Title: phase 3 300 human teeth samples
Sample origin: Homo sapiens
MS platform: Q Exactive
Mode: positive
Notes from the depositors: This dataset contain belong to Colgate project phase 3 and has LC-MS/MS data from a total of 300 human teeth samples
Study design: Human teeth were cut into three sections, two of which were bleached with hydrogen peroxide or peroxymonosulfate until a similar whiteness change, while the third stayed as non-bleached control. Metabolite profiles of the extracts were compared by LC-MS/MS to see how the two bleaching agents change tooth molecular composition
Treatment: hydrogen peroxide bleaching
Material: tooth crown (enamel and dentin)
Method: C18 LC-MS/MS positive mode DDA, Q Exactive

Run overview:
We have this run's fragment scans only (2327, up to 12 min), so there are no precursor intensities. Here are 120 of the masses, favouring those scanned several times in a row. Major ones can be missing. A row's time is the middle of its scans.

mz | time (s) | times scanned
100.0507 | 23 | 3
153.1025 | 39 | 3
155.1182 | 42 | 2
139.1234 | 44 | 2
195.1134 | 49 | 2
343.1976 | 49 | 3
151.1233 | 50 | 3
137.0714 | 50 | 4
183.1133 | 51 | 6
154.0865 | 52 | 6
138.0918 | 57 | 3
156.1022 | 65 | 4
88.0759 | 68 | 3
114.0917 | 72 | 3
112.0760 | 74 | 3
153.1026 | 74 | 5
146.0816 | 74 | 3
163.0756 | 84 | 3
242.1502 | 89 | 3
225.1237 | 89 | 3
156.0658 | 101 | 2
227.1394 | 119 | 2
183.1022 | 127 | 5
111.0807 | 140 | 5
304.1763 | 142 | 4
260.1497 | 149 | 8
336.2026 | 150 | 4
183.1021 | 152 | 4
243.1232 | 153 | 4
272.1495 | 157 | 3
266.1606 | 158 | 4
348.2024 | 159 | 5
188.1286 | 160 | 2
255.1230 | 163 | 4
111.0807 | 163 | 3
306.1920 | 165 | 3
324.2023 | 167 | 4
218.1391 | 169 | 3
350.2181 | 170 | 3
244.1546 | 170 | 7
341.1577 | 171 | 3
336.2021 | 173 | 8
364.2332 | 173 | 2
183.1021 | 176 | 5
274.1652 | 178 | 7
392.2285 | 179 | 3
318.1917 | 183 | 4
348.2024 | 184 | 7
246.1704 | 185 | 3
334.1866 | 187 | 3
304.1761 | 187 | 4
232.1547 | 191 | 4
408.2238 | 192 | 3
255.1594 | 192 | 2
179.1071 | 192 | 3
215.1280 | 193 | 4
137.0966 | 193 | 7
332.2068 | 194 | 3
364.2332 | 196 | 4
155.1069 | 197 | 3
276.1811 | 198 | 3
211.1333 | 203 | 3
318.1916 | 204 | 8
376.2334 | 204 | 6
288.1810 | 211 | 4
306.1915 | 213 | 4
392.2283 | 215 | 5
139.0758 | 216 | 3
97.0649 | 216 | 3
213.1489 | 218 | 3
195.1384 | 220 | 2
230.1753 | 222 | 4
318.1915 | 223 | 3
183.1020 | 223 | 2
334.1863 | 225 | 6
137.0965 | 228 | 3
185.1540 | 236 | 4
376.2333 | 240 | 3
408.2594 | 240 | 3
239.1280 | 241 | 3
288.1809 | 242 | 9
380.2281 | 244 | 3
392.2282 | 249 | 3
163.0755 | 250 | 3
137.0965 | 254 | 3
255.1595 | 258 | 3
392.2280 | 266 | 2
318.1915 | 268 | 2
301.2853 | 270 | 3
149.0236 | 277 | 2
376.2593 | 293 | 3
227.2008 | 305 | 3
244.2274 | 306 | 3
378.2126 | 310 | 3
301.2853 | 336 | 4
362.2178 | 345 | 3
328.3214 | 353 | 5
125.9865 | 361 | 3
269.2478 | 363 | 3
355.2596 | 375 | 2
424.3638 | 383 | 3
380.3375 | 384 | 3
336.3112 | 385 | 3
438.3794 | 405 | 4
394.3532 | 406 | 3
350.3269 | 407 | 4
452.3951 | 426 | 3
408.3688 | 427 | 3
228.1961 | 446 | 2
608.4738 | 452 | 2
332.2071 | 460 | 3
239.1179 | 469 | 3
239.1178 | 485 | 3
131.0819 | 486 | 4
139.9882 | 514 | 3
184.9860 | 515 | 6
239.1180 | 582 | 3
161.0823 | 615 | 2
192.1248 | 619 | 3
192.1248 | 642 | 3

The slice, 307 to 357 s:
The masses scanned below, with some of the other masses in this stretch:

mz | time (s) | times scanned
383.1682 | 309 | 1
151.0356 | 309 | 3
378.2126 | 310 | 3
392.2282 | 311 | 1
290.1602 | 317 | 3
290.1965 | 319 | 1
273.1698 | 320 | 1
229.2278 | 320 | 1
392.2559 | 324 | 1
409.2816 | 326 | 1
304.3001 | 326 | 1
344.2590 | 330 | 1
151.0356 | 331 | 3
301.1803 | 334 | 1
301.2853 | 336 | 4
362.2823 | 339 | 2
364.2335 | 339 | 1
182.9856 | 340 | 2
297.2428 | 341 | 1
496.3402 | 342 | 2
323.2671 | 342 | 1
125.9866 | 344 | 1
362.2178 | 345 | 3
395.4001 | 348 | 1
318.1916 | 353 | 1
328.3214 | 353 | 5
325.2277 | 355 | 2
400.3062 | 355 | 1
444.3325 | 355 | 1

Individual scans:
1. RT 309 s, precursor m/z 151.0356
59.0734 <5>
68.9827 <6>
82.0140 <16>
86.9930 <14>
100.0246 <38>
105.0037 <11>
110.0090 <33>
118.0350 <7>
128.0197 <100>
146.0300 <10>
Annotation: Reads as magnesium adduct ion (MgC5H7N2O2+). Confidence 0.79.

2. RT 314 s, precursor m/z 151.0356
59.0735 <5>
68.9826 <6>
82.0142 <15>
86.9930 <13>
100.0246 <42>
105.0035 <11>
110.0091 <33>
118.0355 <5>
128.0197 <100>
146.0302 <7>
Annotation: Reads as magnesium adduct ion (MgC5H7N2O2+). Confidence 0.79.

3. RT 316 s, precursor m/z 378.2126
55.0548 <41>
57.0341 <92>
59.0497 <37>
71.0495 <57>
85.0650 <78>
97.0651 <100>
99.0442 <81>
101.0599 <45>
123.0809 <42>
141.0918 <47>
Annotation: Ion formula C17H32NO8+; adduct and structure open. Confidence 0.91.
Assigned peaks: 141.0918 C8H13O2+; 101.0599 C5H9O2+; 99.0442 C5H7O2+; 97.0651 C6H9O+; 85.0650 C5H9O+; 71.0495 C4H7O+; 59.0497 C3H7O+; 57.0341 C3H5O+; 55.0548 C4H7+
Structure candidates for C17H28O8 [M+NH4]+, most likely first: C(OCC(COCC1CO1)(COCC1CO1)COCC1CO1)C1CO1 23%; none of these 77%

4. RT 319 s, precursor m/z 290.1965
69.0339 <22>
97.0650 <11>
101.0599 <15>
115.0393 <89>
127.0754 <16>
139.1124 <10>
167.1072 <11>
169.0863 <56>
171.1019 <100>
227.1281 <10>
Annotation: Ion C14H28NO5+, likely [M+NH4]+ of C14H24O5; structure open. Confidence 0.97.
Assigned peaks: 227.1281 C12H19O4+; 171.1019 C9H15O3+ (loss of C5H13NO2); 139.1124 C9H15O+ (loss of C5H13NO4); 127.0754 C7H11O2+ (loss of C7H17NO3); 115.0393 C5H7O3+ (loss of C9H21NO2); 101.0599 C5H9O2+ (loss of C9H19NO3); 97.0650 C6H9O+ (loss of C8H19NO4); 69.0339 C4H5O+

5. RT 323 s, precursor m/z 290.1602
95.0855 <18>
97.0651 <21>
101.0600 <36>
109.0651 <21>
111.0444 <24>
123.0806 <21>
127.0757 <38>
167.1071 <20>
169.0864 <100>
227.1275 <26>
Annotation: Ion C13H24NO6+, likely [M+NH4]+ of C13H20O6; structure open. Confidence 0.90.
Assigned peaks: 227.1275 C12H19O4+ (loss of CH5NO2); 169.0864 C9H13O3+ (loss of C4H11NO3); 167.1071 C10H15O2+ (loss of C3H9NO4); 127.0757 C7H11O2+ (loss of C6H13NO4); 111.0444 C6H7O2+ (loss of C7H17NO4); 109.0651 C7H9O+ (loss of C6H15NO5); 101.0600 C5H9O2+ (loss of C8H15NO4); 97.0651 C6H9O+ (loss of C7H15NO5); 95.0855 C7H11+ (loss of C6H13NO6)
Structure candidates for C13H20O6 [M+NH4]+, most likely first: 6,8-dioxotridecanedioic acid, O=C(O)CCCCC(=O)CC(=O)CCCCC(=O)O 5%; CCC1CC(=O)OC(C)CC(=O)OC(C)CC(=O)O1 3%; CC(C)(CC(=O)CC(=O)CC(C)(C)C(=O)O)C(=O)O (in silico) 3%; none of these 89%

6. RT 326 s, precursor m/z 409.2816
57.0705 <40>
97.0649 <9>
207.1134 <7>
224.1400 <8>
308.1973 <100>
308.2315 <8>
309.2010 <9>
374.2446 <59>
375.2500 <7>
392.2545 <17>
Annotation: Tentative composition C21H37N4O4+. Confidence 0.57.
Assigned peaks: 392.2545 C21H34N3O4+ (loss of NH3); 374.2446 C21H32N3O3+ (loss of H2O + NH3); 308.1973 C16H26N3O3+ (loss of C5H11NO); 224.1400 C11H18N3O2+ (loss of C10H19NO2); 207.1134 C11H15N2O2+; 97.0649 C6H9O+; 57.0705 C4H9+

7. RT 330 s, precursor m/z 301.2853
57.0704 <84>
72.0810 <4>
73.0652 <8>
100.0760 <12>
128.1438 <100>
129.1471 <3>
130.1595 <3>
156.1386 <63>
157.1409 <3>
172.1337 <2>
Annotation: Ion C17H37N2O2+, likely [M+H]+ of C17H36N2O2; structure open. Confidence 0.87.
Assigned peaks: 156.1386 C9H18NO+ (loss of C8H19NO); 128.1438 C8H18N+ (loss of C9H19NO2); 100.0760 C5H10NO+; 73.0652 C4H9O+; 72.0810 C4H10N+; 57.0704 C4H9+

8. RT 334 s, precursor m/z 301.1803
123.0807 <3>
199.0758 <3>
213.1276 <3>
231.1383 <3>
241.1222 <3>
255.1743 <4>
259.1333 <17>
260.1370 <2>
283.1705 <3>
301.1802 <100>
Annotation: Ion formula C19H25O3+; adduct and structure open. Confidence 1.00.
Assigned peaks: 301.1802 C19H25O3+ precursor; 283.1705 C19H23O2+ (loss of H2O); 259.1333 C16H19O3+ (loss of C3H6); 255.1743 C18H23O+ (loss of CH2O2); 241.1222 C16H17O2+ (loss of C3H8O); 231.1383 C15H19O2+ (loss of C4H6O); 213.1276 C15H17O+ (loss of C4H8O2); 199.0758 C13H11O2+ (loss of C6H14O)

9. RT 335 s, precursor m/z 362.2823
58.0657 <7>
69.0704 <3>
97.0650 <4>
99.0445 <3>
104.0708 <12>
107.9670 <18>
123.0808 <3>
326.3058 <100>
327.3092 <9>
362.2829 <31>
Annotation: Mass differences fit HCl to 326.3058. Low-mass fragments fit 104.0708 C4H10NO2+, 58.0657 C3H8N+.

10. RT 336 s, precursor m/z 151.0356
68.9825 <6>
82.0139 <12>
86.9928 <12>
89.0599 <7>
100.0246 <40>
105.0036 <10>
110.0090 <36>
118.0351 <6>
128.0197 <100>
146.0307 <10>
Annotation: Reads as magnesium adduct ion (MgC5H7N2O2+). Confidence 0.79.

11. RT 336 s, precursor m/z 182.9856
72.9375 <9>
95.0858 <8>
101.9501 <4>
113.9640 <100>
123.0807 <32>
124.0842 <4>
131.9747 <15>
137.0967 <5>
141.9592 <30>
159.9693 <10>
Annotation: Likely inorganic or metal-containing ion. Confidence 0.80.

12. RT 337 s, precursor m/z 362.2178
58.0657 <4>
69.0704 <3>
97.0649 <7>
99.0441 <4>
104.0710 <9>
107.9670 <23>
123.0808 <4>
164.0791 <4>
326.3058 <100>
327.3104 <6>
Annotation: Tentative composition C17H32NO7+. The call may need more than this one scan. Much of the strong signal is not assigned to this ion.

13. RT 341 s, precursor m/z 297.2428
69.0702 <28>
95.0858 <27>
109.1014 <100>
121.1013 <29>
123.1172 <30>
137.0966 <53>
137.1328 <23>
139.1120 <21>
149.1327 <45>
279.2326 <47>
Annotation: Ion formula C18H33O3+; adduct and structure open. Confidence 1.00.
Assigned peaks: 279.2326 C18H31O2+ (loss of H2O); 149.1327 C11H17+ (loss of C7H16O3); 139.1120 C9H15O+ (loss of C9H18O2); 137.1328 C10H17+ (loss of C8H16O3); 137.0966 C9H13O+ (loss of C9H20O2); 123.1172 C9H15+ (loss of C9H18O3); 121.1013 C9H13+ (loss of C9H20O3); 109.1014 C8H13+ (loss of C10H20O3); 95.0858 C7H11+; 69.0702 C5H9+

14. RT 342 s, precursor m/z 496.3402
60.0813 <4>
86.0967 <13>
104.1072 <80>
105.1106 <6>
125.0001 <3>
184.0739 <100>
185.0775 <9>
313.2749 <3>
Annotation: Level 3: LPC 16:0 | C24H50NO7P | [M+H]+. Branching and the place of the chain on the backbone are not determined.
Assigned peaks: 184.0739 C5H15NO4P+; 104.1072 C5H14NO+; 86.0967 C5H12N+; 60.0813 C3H10N+

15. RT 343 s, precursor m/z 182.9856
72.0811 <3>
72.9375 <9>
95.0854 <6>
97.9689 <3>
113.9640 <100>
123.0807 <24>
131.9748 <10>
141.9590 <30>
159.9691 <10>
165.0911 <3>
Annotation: Likely inorganic or metal-containing ion. Confidence 0.80.

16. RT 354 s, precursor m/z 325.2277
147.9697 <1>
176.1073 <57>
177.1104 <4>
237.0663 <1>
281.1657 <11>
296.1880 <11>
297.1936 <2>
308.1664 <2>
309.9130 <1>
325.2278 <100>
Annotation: Ion formula C21H29N2O+; adduct and structure open. Confidence 1.00.
Assigned peaks: 325.2278 C21H29N2O+ precursor; 281.1657 C18H21N2O+ (loss of C3H8); 176.1073 C11H14NO+ (loss of C10H15N)

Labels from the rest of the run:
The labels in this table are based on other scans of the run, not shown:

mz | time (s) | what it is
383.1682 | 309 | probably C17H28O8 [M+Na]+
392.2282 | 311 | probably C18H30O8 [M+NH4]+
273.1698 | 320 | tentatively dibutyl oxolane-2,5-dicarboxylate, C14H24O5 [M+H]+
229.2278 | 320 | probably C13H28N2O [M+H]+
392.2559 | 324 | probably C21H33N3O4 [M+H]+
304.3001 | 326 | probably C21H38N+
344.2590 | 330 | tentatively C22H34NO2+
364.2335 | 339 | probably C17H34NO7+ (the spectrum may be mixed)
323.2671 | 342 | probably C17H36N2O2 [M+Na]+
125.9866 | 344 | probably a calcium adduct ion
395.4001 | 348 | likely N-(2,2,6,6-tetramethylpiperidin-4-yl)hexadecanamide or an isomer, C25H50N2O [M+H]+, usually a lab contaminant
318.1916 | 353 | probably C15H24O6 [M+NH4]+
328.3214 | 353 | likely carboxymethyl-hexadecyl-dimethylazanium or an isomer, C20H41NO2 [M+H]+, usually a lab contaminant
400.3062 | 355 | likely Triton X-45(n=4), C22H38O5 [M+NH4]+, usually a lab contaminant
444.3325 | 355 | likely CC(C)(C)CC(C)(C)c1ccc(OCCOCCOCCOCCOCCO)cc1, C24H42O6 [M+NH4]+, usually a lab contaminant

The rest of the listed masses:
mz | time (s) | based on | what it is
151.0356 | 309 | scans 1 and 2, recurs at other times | probably a magnesium adduct ion (perhaps background, or a peak's tail)
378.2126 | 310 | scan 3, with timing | probably [M+NH4]+ of the molecule that gives 383.1682 (C17H28O8)
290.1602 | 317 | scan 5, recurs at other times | probably C13H20O6 [M+NH4]+ (perhaps background, or a peak's tail)
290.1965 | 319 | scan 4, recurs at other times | probably C14H24O5 [M+NH4]+ (perhaps background, or a peak's tail)
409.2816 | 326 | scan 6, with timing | probably [M+NH4]+ of the molecule that gives 392.2559 (C21H33N3O4)
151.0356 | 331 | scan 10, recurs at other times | probably a magnesium adduct ion (perhaps background, or a peak's tail)
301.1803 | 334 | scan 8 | C19H25O3+
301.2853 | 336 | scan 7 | probably C17H36N2O2 [M+H]+
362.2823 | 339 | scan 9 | not assigned
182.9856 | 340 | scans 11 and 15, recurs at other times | probably an inorganic or metal-containing ion (perhaps background, or a peak's tail)
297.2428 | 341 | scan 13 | C18H33O3+
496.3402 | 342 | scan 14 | LPC 16:0, C24H50NO7P [M+H]+
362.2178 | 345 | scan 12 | tentatively C17H32NO7+ (the spectrum may be mixed)
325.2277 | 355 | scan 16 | C21H29N2O+

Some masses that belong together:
- At 309 s, 2 masses probably come from one molecule, C17H28O8: 383.1682 [M+Na]+ and 378.2126 [M+NH4]+.
- At 324 s, 2 masses probably come from one molecule, C21H33N3O4: 392.2559 [M+H]+ and 409.2816 [M+NH4]+.